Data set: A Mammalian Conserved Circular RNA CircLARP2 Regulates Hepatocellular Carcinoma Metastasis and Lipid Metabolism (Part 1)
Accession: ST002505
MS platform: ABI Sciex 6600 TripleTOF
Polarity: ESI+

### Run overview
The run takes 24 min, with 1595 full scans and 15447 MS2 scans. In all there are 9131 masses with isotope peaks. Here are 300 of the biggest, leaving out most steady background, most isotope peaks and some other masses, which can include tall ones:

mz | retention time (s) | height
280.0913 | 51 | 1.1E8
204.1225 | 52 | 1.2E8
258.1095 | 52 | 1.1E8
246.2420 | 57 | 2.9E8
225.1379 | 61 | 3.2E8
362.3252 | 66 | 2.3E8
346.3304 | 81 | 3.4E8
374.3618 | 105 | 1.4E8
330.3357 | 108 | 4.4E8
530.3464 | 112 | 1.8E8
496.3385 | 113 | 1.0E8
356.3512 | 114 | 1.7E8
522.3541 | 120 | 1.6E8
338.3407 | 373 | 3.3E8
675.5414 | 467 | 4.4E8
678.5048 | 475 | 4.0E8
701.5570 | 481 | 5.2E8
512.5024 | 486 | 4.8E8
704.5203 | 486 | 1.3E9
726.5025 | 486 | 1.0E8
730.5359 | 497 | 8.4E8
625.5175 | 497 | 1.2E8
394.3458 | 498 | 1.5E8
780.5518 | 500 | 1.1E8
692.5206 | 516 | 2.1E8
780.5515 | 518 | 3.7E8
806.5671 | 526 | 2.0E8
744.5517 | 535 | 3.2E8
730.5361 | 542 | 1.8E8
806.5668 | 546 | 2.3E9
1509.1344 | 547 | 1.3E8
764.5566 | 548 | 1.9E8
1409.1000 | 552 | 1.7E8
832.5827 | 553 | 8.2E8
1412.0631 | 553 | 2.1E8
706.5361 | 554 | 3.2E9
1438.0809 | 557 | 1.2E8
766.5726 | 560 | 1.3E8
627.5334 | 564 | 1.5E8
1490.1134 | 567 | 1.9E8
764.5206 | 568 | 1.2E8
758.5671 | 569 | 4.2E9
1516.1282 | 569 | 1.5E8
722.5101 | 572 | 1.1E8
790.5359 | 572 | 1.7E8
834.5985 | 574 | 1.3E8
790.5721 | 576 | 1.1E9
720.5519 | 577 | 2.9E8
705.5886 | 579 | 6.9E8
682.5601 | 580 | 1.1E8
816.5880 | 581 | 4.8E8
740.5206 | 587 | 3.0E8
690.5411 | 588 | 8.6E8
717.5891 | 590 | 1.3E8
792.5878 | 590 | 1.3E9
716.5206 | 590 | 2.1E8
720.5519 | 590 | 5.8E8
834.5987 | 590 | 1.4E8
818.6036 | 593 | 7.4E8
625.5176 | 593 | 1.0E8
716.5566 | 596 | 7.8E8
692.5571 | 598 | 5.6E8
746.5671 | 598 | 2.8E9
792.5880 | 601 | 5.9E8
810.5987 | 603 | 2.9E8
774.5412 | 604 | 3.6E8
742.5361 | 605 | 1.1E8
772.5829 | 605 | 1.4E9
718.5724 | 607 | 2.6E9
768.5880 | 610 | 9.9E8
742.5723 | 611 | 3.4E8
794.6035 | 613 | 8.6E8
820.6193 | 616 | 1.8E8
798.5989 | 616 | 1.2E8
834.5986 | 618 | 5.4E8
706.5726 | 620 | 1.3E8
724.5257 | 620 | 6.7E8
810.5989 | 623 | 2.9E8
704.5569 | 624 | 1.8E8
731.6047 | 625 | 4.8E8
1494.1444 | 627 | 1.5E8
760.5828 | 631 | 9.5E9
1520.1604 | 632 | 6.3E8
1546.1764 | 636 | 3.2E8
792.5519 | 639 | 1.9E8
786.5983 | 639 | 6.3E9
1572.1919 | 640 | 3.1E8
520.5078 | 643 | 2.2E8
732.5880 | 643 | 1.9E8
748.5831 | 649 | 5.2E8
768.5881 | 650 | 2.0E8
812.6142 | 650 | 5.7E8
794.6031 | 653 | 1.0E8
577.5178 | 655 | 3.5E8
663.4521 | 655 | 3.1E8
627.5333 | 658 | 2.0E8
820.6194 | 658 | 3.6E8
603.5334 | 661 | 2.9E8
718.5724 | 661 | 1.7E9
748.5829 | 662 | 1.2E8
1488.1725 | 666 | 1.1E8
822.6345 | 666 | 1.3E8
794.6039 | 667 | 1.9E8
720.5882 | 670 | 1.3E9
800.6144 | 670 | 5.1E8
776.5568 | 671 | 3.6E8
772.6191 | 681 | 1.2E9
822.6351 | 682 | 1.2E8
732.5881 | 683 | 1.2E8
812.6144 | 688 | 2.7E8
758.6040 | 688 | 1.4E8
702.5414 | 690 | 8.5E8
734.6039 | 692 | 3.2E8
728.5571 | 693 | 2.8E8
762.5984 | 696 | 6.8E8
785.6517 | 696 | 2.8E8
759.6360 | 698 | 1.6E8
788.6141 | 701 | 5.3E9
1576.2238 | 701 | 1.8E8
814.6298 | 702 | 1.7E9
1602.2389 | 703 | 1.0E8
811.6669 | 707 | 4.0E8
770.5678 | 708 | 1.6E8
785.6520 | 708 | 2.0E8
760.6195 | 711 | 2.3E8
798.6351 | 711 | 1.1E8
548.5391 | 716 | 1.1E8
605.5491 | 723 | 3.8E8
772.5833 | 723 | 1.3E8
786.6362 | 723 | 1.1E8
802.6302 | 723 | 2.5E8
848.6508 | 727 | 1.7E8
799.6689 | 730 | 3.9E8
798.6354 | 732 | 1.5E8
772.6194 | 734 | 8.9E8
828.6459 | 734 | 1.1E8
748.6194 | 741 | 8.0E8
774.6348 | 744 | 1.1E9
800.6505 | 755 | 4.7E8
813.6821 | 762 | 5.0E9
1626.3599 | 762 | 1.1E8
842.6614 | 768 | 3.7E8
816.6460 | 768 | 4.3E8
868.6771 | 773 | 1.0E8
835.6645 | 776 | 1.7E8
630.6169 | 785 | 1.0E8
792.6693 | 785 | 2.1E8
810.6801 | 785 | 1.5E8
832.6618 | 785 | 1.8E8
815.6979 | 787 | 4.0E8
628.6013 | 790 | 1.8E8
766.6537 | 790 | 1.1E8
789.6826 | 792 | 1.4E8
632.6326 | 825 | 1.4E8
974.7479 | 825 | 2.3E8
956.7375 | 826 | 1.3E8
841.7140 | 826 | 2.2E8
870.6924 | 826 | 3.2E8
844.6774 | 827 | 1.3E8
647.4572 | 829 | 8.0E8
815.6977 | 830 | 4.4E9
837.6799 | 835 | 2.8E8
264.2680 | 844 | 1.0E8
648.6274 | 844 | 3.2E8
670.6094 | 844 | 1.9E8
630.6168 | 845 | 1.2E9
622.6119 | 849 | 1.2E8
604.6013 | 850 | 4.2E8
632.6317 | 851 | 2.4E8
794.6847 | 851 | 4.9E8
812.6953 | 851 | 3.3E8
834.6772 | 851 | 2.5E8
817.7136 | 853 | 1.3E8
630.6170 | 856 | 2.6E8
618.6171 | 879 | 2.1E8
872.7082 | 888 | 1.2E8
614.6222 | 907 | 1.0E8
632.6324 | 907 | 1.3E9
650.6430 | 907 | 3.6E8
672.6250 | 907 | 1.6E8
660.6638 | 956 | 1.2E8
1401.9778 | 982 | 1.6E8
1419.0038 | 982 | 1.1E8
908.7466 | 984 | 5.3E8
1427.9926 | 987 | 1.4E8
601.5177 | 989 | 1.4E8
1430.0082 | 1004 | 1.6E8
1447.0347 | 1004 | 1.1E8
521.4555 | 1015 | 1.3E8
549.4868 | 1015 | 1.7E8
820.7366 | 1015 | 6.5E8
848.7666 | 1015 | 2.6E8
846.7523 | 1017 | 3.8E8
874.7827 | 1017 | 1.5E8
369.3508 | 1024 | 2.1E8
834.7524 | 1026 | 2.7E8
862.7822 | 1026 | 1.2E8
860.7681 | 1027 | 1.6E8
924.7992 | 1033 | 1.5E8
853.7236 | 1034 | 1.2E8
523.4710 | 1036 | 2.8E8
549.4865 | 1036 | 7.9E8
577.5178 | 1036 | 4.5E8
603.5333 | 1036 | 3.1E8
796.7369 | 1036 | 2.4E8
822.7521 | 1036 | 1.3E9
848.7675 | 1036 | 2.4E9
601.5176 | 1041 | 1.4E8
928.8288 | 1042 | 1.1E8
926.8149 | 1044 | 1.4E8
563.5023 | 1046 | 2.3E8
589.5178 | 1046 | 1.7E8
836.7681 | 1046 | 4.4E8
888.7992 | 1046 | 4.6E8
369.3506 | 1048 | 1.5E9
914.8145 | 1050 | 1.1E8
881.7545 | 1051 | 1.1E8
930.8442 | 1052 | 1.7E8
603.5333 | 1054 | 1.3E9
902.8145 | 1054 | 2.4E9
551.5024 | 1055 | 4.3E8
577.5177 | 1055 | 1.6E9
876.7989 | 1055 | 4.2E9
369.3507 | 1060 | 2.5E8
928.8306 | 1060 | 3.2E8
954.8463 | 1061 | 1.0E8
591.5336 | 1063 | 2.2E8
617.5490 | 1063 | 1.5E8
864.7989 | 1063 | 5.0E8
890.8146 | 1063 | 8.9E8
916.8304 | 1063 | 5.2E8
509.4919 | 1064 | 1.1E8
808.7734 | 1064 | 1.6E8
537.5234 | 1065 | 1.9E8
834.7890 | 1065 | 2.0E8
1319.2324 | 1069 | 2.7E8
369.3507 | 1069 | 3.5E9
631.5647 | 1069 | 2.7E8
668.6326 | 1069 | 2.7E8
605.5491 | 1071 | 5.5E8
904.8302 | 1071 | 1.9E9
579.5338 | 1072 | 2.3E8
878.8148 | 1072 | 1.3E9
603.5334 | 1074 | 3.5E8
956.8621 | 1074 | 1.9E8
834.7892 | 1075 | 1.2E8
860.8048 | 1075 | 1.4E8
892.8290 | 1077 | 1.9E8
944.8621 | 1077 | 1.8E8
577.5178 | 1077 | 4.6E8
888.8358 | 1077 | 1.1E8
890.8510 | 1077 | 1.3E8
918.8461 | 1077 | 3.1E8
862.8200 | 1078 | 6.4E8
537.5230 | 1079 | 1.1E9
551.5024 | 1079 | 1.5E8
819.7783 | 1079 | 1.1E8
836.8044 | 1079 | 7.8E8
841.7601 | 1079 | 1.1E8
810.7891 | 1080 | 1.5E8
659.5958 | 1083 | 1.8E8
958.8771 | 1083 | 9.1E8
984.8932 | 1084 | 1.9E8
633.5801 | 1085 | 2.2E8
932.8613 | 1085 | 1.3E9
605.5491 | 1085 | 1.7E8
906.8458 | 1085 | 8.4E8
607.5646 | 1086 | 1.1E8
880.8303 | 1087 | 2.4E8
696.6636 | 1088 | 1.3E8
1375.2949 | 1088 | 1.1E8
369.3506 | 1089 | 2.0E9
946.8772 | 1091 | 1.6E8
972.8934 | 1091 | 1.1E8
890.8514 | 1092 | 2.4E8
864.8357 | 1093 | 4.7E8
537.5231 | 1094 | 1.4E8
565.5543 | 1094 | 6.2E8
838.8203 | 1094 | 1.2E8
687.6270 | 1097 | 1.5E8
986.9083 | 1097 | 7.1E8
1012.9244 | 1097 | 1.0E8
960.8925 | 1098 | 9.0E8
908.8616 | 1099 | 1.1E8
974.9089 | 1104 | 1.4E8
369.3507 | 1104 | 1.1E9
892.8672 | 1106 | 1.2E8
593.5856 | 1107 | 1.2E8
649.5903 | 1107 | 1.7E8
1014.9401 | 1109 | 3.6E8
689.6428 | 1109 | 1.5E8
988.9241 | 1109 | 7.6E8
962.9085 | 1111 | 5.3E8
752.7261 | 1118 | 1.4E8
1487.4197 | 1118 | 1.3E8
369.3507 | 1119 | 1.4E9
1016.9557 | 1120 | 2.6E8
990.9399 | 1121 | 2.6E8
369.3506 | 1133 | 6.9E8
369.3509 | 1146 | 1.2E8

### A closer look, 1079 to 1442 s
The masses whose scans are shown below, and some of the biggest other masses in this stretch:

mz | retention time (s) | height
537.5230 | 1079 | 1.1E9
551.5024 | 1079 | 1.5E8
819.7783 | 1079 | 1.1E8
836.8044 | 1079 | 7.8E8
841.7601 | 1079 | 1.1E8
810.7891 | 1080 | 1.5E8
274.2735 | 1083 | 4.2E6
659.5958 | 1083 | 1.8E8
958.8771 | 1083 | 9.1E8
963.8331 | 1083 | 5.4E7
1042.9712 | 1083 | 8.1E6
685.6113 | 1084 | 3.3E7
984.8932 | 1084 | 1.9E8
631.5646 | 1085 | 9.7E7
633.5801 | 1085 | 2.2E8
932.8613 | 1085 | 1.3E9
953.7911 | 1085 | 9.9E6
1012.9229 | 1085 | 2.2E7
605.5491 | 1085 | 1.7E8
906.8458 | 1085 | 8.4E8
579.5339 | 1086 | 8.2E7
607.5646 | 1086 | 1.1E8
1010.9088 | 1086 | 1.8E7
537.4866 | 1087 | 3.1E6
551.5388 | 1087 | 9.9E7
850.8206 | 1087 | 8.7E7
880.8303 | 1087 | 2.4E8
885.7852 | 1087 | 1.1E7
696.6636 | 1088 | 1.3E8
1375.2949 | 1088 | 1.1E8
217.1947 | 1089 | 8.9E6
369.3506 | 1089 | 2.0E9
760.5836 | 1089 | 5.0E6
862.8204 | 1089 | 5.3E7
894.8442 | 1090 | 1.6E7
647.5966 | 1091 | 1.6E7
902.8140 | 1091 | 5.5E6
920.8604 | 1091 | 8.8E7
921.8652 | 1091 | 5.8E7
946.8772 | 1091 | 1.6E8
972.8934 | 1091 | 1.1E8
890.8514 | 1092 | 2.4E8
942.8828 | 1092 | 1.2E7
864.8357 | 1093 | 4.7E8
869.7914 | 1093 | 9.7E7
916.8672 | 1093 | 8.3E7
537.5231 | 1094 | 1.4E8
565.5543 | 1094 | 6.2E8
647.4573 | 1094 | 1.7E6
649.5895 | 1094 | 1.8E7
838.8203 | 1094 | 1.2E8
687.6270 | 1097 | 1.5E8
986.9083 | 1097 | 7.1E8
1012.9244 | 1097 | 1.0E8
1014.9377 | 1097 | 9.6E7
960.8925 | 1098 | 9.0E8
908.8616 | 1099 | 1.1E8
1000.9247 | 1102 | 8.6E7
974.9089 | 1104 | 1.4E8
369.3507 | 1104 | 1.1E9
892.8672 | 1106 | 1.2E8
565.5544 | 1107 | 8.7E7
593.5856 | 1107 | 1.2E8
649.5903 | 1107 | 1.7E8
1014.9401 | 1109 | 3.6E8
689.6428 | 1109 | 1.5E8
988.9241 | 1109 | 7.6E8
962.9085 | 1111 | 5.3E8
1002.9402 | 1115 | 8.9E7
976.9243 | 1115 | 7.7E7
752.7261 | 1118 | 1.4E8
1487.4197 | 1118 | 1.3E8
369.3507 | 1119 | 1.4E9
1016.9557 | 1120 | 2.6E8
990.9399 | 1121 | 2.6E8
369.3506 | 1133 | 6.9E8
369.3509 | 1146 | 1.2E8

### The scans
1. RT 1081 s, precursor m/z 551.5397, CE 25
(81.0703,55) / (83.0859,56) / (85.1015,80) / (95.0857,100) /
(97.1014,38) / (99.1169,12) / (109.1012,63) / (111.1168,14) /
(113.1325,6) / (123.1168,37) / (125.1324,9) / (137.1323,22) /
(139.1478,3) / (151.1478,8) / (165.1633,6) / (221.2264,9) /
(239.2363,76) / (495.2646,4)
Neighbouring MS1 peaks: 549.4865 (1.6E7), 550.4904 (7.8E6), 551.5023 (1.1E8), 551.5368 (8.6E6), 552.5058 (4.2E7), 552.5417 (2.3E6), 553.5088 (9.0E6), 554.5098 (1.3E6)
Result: The ion is C36H71O3+.
Assigned peaks:
81.0703: C6H9+
83.0859: C6H11+
85.1015: C6H13+
95.0857: C7H11+
97.1014: C7H13+
99.1169: C7H15+
109.1012: C8H13+
111.1168: C8H15+
113.1325: C8H17+
123.1168: C9H15+
125.1324: C9H17+
137.1323: C10H17+
151.1478: C11H19+
165.1633: C12H21+
221.2264: C16H29+
239.2363: C16H31O+

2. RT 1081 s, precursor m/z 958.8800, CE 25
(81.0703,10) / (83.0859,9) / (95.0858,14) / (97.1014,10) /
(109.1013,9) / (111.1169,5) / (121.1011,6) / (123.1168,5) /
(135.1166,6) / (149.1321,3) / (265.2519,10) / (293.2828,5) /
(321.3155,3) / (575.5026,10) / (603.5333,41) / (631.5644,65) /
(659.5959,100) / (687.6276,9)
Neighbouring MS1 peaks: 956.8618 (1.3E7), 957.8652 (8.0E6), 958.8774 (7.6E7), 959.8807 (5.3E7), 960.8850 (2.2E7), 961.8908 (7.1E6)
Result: triacylglycerol; TG 58:3; C61H112O6; [M+NH4]+.
Assigned peaks:
81.0703: C6H9+
83.0859: C6H11+
95.0858: C7H11+
97.1014: C7H13+
109.1013: C8H13+
111.1169: C8H15+
121.1011: C9H13+
123.1168: C9H15+
135.1166: C10H15+
265.2519: C18H33O+
575.5026: C37H67O4+
603.5333: C39H71O4+
631.5644: C41H75O4+
659.5959: C43H79O4+
687.6276: C45H83O4+

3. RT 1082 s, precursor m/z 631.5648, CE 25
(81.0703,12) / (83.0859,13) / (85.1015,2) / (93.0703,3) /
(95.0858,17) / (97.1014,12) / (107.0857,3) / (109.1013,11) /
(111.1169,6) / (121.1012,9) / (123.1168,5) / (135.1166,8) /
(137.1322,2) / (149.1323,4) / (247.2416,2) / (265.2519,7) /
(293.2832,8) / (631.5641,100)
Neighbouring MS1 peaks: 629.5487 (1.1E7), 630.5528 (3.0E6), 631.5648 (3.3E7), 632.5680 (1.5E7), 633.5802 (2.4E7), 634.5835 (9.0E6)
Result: Appears at about the same time as scan 2, which has this ion among its fragments, so it may be a piece formed before the scan. Going by this scan only: The ion is C41H75O4+.
Assigned peaks:
81.0703: C6H9+
83.0859: C6H11+
85.1015: C6H13+
93.0703: C7H9+
95.0858: C7H11+
97.1014: C7H13+
107.0857: C8H11+
109.1013: C8H13+
111.1169: C8H15+
121.1012: C9H13+
123.1168: C9H15+
135.1166: C10H15+
137.1322: C10H17+
149.1323: C11H17+
247.2416: C18H31+
265.2519: C18H33O+
293.2832: C20H37O+
631.5641: C41H75O4+ (precursor)

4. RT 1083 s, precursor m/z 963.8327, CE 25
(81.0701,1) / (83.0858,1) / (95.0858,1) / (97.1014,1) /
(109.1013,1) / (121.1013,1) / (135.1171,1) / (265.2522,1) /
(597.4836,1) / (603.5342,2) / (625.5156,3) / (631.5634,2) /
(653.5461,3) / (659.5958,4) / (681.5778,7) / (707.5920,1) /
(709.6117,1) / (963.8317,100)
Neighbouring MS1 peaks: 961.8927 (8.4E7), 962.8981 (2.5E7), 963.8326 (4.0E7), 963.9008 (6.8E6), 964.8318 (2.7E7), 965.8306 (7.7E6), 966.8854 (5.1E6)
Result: Comes out with scan 2, and the two masses fit one molecule, C61H112O6, as [M+NH4]+ there and [M+Na]+ here. So this ion is probably C61H112NaO6+.
Assigned peaks:
81.0701: C6H9+
83.0858: C6H11+
95.0858: C7H11+
97.1014: C7H13+
109.1013: C8H13+
121.1013: C9H13+
135.1171: C10H15+
265.2522: C18H33O+
625.5156: C39H70NaO4+
631.5634: C39H76NaO4+
681.5778: C43H78NaO4+
963.8317: C61H112NaO6+ (precursor)

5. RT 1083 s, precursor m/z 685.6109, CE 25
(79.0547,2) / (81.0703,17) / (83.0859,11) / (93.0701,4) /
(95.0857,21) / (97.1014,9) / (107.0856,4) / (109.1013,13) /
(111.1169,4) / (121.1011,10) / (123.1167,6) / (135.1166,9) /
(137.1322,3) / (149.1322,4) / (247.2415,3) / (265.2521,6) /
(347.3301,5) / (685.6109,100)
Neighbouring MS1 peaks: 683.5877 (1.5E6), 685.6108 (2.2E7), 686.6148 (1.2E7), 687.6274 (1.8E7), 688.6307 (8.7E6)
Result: Formula only (level 4): ion C45H81O4+; adduct uncertain.
Assigned peaks:
79.0547: C6H7+
81.0703: C6H9+
83.0859: C6H11+
93.0701: C7H9+
95.0857: C7H11+
97.1014: C7H13+
107.0856: C8H11+
109.1013: C8H13+
111.1169: C8H15+
121.1011: C9H13+
123.1167: C9H15+
135.1166: C10H15+
137.1322: C10H17+
149.1322: C11H17+
247.2415: C18H31+
265.2521: C18H33O+
347.3301: C24H43O+
685.6109: C45H81O4+ (precursor)

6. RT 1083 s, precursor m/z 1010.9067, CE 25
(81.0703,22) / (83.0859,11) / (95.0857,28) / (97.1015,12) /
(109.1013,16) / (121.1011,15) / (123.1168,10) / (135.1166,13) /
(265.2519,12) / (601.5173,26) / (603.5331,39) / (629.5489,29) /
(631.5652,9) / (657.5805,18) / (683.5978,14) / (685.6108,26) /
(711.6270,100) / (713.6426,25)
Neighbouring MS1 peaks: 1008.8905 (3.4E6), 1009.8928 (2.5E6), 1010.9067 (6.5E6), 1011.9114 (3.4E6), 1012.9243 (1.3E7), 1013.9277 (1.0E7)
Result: Ion formula probably C65H120NO6+.
Assigned peaks:
81.0703: C6H9+
83.0859: C6H11+
95.0857: C7H11+
97.1015: C7H13+
109.1013: C8H13+
121.1011: C9H13+
123.1168: C9H15+
135.1166: C10H15+
265.2519: C18H33O+
603.5331: C39H71O4+
629.5489: C41H73O4+
631.5652: C41H75O4+
657.5805: C43H77O4+
683.5978: C45H79O4+
711.6270: C47H83O4+
713.6426: C47H85O4+

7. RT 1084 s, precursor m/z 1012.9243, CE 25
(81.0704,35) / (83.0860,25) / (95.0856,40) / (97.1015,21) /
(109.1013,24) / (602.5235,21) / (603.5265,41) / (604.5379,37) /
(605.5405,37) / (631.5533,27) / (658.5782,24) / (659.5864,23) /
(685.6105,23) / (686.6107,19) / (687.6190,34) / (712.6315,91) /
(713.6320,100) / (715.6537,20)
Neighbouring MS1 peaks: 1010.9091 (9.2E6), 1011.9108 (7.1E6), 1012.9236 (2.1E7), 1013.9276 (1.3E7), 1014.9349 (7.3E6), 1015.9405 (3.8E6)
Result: The ion is C65H122NO6+.
Assigned peaks:
81.0704: C6H9+
83.0860: C6H11+
95.0856: C7H11+
97.1015: C7H13+
109.1013: C8H13+
631.5533: C40H73NO4+•
658.5782: C42H76NO4+
659.5864: C42H77NO4+•
686.6107: C44H80NO4+
713.6320: C46H83NO4+•

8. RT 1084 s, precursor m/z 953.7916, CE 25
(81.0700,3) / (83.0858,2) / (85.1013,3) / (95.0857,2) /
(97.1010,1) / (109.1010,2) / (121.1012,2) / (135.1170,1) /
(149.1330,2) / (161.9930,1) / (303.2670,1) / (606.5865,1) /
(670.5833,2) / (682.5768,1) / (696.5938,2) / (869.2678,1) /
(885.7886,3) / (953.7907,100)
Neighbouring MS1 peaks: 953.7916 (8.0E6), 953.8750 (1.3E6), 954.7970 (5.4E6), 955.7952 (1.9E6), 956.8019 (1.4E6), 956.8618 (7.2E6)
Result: Ion formula probably C59H110KO6+.
Assigned peaks:
81.0700: C6H9+
83.0858: C6H11+
85.1013: C6H13+
95.0857: C7H11+
97.1010: C7H13+
109.1010: C8H13+
121.1012: C9H13+
135.1170: C10H15+
149.1330: C11H17+
885.7886: C57H105O6+ (loss of C2H5K)
953.7907: C59H110KO6+ (precursor)

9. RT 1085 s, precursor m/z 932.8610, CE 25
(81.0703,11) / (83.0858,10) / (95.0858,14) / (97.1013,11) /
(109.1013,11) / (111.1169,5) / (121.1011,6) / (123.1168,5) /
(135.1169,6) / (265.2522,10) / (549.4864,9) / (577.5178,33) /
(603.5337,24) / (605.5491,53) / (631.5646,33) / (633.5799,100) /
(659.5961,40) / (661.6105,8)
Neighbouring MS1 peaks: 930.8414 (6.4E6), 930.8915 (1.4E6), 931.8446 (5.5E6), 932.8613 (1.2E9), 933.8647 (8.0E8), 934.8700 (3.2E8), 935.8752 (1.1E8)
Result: Level 3: TG 56:2 | C59H110O6 | [M+NH4]+.
Assigned peaks:
81.0703: C6H9+
83.0858: C6H11+
95.0858: C7H11+
97.1013: C7H13+
109.1013: C8H13+
111.1169: C8H15+
121.1011: C9H13+
123.1168: C9H15+
135.1169: C10H15+
265.2522: C18H33O+
549.4864: C35H65O4+
577.5178: C37H69O4+
603.5337: C39H71O4+
605.5491: C39H73O4+
631.5646: C41H75O4+
659.5961: C43H79O4+

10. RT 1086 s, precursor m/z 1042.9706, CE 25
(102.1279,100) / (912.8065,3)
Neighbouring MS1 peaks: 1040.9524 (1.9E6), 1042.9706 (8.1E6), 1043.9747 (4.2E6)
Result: The ion is C67H128NO6+.

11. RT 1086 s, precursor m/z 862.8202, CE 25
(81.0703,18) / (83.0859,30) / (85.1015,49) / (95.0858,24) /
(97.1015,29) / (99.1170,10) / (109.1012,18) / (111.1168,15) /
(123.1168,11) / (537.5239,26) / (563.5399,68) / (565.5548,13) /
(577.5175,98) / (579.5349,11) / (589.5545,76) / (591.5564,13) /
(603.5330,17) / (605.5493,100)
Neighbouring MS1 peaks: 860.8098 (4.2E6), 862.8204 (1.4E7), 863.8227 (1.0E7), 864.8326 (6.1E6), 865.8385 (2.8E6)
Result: Ion C55H108NO5+, likely [M+NH4]+ of C55H104O5; structure open. Class: Glycerolipids.
Assigned peaks:
81.0703: C6H9+
83.0859: C6H11+
85.1015: C6H13+
95.0858: C7H11+
97.1015: C7H13+
99.1170: C7H15+
109.1012: C8H13+
111.1168: C8H15+
123.1168: C9H15+
537.5239: C35H69O3+
563.5399: C37H71O3+
565.5548: C37H73O3+
579.5349: C37H71O4+
589.5545: C39H73O3+
605.5493: C39H73O4+

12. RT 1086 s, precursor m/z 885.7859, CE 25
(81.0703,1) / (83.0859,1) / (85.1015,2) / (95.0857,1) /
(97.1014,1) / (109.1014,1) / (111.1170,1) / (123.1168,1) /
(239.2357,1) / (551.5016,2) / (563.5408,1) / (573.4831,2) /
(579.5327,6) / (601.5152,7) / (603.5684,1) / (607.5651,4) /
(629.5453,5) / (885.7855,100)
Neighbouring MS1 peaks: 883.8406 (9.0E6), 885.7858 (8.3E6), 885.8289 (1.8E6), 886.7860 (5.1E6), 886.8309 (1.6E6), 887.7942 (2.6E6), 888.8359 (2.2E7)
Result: Ion C55H106NaO6+, likely [M+Na]+ of C55H106O6; structure open.
Assigned peaks:
81.0703: C6H9+
83.0859: C6H11+
85.1015: C6H13+
95.0857: C7H11+
97.1014: C7H13+
109.1014: C8H13+
111.1170: C8H15+
123.1168: C9H15+
551.5016: C33H68NaO4+
563.5408: C37H71O3+
579.5327: C35H72NaO4+
601.5152: C37H70NaO4+
603.5684: C38H76NaO3+
885.7855: C55H106NaO6+ (precursor)

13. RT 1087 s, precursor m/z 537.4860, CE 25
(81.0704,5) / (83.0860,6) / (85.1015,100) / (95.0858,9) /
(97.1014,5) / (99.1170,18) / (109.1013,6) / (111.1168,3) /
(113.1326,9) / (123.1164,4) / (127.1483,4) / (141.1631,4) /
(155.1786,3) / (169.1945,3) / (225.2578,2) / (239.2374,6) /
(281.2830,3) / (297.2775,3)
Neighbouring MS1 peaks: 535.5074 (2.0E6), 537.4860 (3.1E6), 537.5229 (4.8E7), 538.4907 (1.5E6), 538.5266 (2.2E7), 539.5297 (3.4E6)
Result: The ion is C34H65O4+.
Assigned peaks:
81.0704: C6H9+
83.0860: C6H11+
85.1015: C6H13+
95.0858: C7H11+
97.1014: C7H13+
99.1170: C7H15+
109.1013: C8H13+
113.1326: C8H17+
127.1483: C9H19+
239.2374: C16H31O+

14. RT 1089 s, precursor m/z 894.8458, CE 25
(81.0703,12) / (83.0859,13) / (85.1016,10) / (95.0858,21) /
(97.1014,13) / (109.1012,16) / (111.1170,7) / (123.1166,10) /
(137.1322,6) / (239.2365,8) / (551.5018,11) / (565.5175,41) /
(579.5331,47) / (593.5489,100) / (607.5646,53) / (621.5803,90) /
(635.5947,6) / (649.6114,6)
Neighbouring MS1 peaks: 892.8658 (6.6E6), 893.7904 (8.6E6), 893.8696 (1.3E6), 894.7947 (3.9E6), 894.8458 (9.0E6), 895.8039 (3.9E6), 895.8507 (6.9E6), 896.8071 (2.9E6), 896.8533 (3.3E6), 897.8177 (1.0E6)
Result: [M+NH4]+ of TG 53:0, C56H108O6 (rule-based lipid annotation).
Assigned peaks:
81.0703: C6H9+
83.0859: C6H11+
85.1016: C6H13+
95.0858: C7H11+
97.1014: C7H13+
109.1012: C8H13+
111.1170: C8H15+
123.1166: C9H15+
137.1322: C10H17+
239.2365: C16H31O+
579.5331: C37H71O4+
593.5489: C38H73O4+
607.5646: C39H75O4+
621.5803: C40H77O4+
649.6114: C42H81O4+

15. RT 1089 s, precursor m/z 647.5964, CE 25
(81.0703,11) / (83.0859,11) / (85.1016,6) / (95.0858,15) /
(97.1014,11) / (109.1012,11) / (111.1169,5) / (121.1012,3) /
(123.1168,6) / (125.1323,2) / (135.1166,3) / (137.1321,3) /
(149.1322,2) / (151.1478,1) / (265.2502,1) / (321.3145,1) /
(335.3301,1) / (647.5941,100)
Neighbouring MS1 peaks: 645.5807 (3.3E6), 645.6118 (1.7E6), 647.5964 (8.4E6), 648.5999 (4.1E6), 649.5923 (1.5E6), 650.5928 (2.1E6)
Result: Ion formula probably C42H79O4+.
Assigned peaks:
81.0703: C6H9+
83.0859: C6H11+
85.1016: C6H13+
95.0858: C7H11+
97.1014: C7H13+
109.1012: C8H13+
111.1169: C8H15+
121.1012: C9H13+
123.1168: C9H15+
125.1323: C9H17+
135.1166: C10H15+
137.1321: C10H17+
149.1322: C11H17+
151.1478: C11H19+
321.3145: C22H41O+
335.3301: C23H43O+
647.5941: C42H79O4+ (precursor)

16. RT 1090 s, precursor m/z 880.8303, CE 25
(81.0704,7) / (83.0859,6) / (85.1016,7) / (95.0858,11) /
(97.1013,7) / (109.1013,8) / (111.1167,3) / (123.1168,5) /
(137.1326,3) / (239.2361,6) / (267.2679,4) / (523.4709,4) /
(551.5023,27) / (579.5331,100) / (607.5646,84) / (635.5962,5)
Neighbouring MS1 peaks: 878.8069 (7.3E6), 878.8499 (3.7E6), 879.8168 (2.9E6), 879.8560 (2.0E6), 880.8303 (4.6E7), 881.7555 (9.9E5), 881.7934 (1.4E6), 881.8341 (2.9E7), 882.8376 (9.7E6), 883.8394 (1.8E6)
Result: Appears at about the same time as scan 12, and together they fit one molecule, C55H106O6, as [M+Na]+ there and [M+NH4]+ here. [M+NH4]+ of TG 52:0, C55H106O6 (rule-based lipid annotation).
Assigned peaks:
81.0704: C6H9+
83.0859: C6H11+
85.1016: C6H13+
95.0858: C7H11+
97.1013: C7H13+
109.1013: C8H13+
123.1168: C9H15+
239.2361: C16H31O+
523.4709: C33H63O4+
551.5023: C35H67O4+
607.5646: C39H75O4+
635.5962: C41H79O4+

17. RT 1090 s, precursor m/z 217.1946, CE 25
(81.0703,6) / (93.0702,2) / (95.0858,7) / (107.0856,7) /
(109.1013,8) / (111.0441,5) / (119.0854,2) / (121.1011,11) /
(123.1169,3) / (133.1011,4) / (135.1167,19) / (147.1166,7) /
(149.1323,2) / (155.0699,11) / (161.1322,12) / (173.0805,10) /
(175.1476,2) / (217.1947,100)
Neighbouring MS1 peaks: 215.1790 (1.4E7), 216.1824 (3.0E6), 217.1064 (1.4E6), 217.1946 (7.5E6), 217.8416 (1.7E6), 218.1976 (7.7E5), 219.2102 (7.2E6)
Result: The ion is C16H25+.
Assigned peaks:
81.0703: C6H9+ (loss of C10H16)
93.0702: C7H9+ (loss of C9H16)
95.0858: C7H11+ (loss of C9H14)
107.0856: C8H11+ (loss of C8H14)
109.1013: C8H13+ (loss of C8H12)
119.0854: C9H11+ (loss of C7H14)
121.1011: C9H13+ (loss of C7H12)
123.1169: C9H15+ (loss of C7H10)
133.1011: C10H13+ (loss of C6H12)
135.1167: C10H15+ (loss of C6H10)
147.1166: C11H15+ (loss of C5H10)
149.1323: C11H17+ (loss of C5H8)
161.1322: C12H17+ (loss of C4H8)
175.1476: C13H19+ (loss of C3H6)
217.1947: C16H25+ (precursor)

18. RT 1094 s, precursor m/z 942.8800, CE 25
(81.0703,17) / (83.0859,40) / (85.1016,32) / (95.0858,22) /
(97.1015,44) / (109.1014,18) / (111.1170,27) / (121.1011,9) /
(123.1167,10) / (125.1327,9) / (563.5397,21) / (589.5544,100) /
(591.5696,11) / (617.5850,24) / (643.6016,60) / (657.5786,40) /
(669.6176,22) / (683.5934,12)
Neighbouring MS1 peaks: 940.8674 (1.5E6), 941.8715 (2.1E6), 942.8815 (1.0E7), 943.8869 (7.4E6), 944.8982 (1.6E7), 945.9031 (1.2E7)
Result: Ion C61H116NO5+, likely [M+NH4]+ of C61H112O5; structure open.
Assigned peaks:
81.0703: C6H9+
83.0859: C6H11+
85.1016: C6H13+
95.0858: C7H11+
97.1015: C7H13+
109.1014: C8H13+
111.1170: C8H15+
121.1011: C9H13+
123.1167: C9H15+
125.1327: C9H17+
563.5397: C37H71O3+
589.5544: C39H73O3+
591.5696: C39H75O3+
643.6016: C43H79O3+
669.6176: C45H81O3+

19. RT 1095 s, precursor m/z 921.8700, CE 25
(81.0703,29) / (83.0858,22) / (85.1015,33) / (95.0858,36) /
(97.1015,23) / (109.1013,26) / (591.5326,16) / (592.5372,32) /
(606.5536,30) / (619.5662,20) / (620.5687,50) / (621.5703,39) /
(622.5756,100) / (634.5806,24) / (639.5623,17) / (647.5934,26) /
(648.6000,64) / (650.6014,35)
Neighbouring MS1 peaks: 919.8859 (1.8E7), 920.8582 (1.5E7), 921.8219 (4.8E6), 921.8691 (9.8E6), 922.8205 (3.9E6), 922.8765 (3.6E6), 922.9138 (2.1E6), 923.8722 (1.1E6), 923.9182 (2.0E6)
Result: Small ions: 109.1013 C8H13+, 97.1015 C7H13+, 95.0858 C7H11+, 85.1015 C6H13+, 83.0858 C6H11+, 81.0703 C6H9+.

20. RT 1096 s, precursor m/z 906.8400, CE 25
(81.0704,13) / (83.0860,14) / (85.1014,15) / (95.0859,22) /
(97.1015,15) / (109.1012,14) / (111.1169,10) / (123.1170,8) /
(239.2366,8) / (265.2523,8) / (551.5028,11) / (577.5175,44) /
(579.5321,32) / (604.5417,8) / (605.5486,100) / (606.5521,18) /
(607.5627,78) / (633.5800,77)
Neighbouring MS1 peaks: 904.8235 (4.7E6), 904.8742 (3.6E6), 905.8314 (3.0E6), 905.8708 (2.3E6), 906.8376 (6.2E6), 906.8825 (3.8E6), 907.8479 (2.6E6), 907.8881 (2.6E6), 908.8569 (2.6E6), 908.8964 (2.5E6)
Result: Ion formula probably C57H110NO6+. What was isolated is the M+2 isotope of that ion.

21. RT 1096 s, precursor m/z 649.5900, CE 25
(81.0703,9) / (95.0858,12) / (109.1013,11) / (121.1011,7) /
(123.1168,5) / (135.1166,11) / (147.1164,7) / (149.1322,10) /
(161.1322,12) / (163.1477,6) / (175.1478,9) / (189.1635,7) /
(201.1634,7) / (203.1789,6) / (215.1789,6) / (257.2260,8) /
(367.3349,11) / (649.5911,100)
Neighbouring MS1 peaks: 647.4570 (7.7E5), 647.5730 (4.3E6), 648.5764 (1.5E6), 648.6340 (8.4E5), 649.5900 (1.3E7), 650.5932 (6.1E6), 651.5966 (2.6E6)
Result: Ion formula probably C45H77O2+.
Assigned peaks:
81.0703: C6H9+
95.0858: C7H11+
109.1013: C8H13+
121.1011: C9H13+
123.1168: C9H15+
135.1166: C10H15+
147.1164: C11H15+
149.1322: C11H17+
161.1322: C12H17+
163.1477: C12H19+
175.1478: C13H19+
189.1635: C14H21+
201.1634: C15H21+
203.1789: C15H23+
215.1789: C16H23+
257.2260: C19H29+
649.5911: C45H77O2+ (precursor)

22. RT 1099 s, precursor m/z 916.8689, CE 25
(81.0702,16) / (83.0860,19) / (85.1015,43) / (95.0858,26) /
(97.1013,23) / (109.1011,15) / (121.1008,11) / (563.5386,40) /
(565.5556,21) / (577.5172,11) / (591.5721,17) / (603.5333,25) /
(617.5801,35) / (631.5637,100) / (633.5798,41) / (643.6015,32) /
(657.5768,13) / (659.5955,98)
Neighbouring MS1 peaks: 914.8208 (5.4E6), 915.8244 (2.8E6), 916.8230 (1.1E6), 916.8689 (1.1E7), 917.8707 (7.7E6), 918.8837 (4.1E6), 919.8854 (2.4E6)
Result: Ion formula probably C59H114NO5+.

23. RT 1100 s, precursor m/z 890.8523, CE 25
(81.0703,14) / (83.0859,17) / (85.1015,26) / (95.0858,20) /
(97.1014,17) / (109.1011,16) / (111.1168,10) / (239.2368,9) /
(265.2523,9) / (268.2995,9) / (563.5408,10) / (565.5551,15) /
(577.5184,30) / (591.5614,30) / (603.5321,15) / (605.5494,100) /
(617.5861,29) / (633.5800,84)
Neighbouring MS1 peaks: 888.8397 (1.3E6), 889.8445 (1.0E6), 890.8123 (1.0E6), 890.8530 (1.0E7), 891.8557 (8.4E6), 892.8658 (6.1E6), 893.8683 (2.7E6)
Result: Ion formula probably C57H112NO5+.
Assigned peaks:
81.0703: C6H9+
83.0859: C6H11+
85.1015: C6H13+
95.0858: C7H11+
97.1014: C7H13+
109.1011: C8H13+
111.1168: C8H15+
239.2368: C16H31O+
265.2523: C18H33O+
268.2995: C18H38N+
563.5408: C37H71O3+
565.5551: C37H73O3+
577.5184: C37H69O4+
605.5494: C39H73O4+
617.5861: C41H77O3+
633.5800: C41H77O4+

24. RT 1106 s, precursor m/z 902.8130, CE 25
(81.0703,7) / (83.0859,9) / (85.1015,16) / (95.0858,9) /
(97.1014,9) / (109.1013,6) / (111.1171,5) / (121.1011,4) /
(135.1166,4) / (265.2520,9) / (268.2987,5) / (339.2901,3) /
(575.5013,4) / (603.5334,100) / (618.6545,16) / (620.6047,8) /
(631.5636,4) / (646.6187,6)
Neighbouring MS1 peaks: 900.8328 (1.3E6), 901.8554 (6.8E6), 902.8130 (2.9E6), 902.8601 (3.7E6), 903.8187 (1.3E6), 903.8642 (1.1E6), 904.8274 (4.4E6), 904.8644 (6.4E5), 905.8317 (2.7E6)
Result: Ion formula probably C57H108NO6+. The spectrum may be mixed.
Assigned peaks:
81.0703: C6H9+
83.0859: C6H11+
85.1015: C6H13+
95.0858: C7H11+
97.1014: C7H13+
109.1013: C8H13+
111.1171: C8H15+
121.1011: C9H13+
265.2520: C18H33O+
603.5334: C39H71O4+
618.6545: C42H84NO+

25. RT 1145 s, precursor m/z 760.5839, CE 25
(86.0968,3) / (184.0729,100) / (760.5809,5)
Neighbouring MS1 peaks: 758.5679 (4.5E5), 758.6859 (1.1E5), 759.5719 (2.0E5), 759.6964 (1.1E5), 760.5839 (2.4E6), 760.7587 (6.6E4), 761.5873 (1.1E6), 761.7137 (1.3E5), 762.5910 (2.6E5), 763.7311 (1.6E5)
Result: Ion C42H83NO8P+, likely [M+H]+ of C42H82NO8P; structure open. Class: Glycerophospholipids.
Assigned peaks:
184.0729: C5H15NO4P+
760.5809: C42H83NO8P+ (precursor)

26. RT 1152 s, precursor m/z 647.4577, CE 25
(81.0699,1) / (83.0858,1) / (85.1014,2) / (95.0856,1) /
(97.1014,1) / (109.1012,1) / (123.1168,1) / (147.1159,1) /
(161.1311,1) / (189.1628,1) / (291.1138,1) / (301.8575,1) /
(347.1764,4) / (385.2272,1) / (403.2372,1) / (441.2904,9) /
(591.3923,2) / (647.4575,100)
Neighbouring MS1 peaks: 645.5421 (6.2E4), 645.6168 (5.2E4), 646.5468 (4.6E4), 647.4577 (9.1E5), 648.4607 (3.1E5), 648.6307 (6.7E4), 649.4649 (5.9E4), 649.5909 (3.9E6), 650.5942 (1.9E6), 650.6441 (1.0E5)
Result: Ion C42H64O3P+, likely [M+H]+ of C42H63O3P; structure open.

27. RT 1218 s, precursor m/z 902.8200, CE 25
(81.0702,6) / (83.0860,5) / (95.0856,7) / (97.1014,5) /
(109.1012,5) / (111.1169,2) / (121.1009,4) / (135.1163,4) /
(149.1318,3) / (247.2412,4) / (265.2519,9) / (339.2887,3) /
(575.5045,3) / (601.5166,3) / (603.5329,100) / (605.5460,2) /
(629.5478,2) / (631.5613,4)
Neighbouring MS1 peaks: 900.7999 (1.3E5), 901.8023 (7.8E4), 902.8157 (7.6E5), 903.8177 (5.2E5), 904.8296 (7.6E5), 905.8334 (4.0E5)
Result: Small ions: 109.1012 C8H13+, 95.0856 C7H11+, 81.0702 C6H9+.

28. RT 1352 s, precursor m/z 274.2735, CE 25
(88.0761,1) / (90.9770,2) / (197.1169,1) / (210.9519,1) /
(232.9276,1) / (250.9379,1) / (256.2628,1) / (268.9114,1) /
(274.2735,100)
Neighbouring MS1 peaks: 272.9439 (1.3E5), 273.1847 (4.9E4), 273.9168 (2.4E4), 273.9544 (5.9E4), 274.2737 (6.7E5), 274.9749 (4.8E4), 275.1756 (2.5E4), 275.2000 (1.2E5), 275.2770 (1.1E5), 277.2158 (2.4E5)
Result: The ion is C16H36NO2+.

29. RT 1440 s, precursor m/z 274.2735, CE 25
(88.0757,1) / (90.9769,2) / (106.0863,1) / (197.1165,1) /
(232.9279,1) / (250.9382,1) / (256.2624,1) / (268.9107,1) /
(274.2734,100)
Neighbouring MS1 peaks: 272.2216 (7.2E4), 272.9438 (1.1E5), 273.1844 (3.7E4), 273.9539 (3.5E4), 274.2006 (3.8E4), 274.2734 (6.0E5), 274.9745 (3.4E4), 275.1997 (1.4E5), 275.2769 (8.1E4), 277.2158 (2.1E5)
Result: The ion is C16H36NO2+.

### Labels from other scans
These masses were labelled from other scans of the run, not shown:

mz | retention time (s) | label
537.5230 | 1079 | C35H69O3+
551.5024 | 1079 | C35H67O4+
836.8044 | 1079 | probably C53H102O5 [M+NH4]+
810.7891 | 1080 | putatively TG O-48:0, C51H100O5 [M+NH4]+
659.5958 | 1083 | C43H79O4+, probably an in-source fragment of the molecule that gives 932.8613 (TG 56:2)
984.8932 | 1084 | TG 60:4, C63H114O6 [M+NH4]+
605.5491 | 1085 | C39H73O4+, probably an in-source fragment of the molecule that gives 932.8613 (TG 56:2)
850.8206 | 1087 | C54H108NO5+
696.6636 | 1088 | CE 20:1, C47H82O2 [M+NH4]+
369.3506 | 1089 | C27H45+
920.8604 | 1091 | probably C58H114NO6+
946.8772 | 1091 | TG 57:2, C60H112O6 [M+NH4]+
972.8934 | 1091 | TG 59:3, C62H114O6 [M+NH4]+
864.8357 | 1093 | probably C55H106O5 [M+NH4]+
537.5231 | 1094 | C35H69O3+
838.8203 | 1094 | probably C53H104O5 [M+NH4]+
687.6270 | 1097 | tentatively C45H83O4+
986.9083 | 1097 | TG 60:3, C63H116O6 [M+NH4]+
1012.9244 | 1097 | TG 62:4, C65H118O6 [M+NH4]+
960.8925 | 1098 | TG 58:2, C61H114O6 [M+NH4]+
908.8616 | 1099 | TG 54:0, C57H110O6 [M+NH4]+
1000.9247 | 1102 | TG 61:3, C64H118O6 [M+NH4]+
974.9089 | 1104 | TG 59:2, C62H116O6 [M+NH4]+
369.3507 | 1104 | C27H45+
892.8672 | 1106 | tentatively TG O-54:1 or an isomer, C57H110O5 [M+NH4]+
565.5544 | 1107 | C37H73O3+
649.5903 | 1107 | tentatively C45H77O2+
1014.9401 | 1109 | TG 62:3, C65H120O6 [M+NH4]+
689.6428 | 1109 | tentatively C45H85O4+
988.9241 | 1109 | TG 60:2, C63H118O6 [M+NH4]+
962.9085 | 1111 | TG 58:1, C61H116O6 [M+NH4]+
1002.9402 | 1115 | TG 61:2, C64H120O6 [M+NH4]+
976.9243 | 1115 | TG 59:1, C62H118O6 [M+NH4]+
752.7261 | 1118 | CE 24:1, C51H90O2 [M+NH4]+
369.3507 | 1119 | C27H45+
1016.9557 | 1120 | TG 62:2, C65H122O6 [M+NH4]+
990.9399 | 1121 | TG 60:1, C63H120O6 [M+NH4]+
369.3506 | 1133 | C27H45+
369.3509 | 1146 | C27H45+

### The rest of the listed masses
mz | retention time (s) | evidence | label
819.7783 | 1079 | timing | probably [M+H]+ of the molecule that gives 836.8044 (C53H102O5)
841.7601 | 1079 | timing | probably [M+Na]+ of the molecule that gives 836.8044 (C53H102O5)
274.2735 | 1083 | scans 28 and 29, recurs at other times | probably C16H36NO2+ (perhaps background, or a peak's tail)
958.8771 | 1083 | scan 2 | TG 58:3, C61H112O6 [M+NH4]+
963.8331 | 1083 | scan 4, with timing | probably [M+Na]+ of the molecule that gives 958.8771 (TG 58:3)
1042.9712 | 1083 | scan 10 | C67H128NO6+
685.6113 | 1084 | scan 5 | C45H81O4+
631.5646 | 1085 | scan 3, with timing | C41H75O4+, probably an in-source fragment of the molecule that gives 932.8613 (TG 56:2)
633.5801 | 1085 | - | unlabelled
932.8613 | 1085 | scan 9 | TG 56:2, C59H110O6 [M+NH4]+
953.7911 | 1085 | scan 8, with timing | probably [M+K]+ of the molecule that gives 932.8613 (TG 56:2)
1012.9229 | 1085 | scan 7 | C65H122NO6+
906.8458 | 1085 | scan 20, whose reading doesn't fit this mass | unlabelled
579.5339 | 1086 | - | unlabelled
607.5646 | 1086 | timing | probably an in-source fragment of the molecule that gives 880.8303 (TG 52:0)
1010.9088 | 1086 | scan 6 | tentatively C65H120NO6+
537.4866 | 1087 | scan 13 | C34H65O4+
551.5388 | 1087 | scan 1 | C36H71O3+
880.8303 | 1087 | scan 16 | TG 52:0, C55H106O6 [M+NH4]+
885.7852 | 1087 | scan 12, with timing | probably [M+Na]+ of the molecule that gives 880.8303 (TG 52:0)
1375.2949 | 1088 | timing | probably [2M+NH4]+ of the molecule that gives 696.6636 (CE 20:1)
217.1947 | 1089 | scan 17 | C16H25+
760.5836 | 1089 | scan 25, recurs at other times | probably C42H82NO8P [M+H]+ (perhaps background, or a peak's tail)
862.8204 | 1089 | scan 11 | probably C55H104O5 [M+NH4]+
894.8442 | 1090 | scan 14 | TG 53:0, C56H108O6 [M+NH4]+
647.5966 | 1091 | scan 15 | tentatively C42H79O4+
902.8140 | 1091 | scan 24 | tentatively C57H108NO6+ (the spectrum may be mixed)
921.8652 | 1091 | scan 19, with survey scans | probably an isotope peak of 920.8604
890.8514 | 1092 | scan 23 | tentatively C57H112NO5+
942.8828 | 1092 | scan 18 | probably C61H112O5 [M+NH4]+
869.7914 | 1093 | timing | probably [M+Na]+ of the molecule that gives 864.8357 (C55H106O5)
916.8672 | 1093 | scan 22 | tentatively C59H114NO5+
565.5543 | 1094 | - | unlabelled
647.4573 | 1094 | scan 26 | probably C42H63O3P [M+H]+
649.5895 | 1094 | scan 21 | tentatively C45H77O2+
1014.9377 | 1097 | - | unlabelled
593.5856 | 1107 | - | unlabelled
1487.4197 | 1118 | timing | probably [2M+NH4]+ of the molecule that gives 752.7261 (CE 24:1)

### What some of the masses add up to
- At 1079 s, 3 masses probably come from one molecule, C53H102O5: 836.8044 [M+NH4]+, 819.7783 [M+H]+ and 841.7601 [M+Na]+.
- At 1083 s, 2 masses probably come from one molecule, TG 58:3 (C61H112O6): 958.8771 [M+NH4]+ and 963.8331 [M+Na]+.
- At 1085 s, 5 masses probably come from one molecule, TG 56:2 (C59H110O6): 932.8613 [M+NH4]+, 953.7911 [M+K]+, 605.5491 fragment, 631.5646 fragment and 659.5958 fragment.
- At 1087 s, 3 masses probably come from one molecule, TG 52:0 (C55H106O6): 880.8303 [M+NH4]+, 885.7852 [M+Na]+ and 607.5646 fragment.
- At 1088 s, 2 masses probably come from one molecule, CE 20:1 (C47H82O2): 696.6636 [M+NH4]+ and 1375.2949 [2M+NH4]+.
- At 1093 s, 2 masses probably come from one molecule, C55H106O5: 864.8357 [M+NH4]+ and 869.7914 [M+Na]+.
- At 1118 s, 2 masses probably come from one molecule, CE 24:1 (C51H90O2): 752.7261 [M+NH4]+ and 1487.4197 [2M+NH4]+.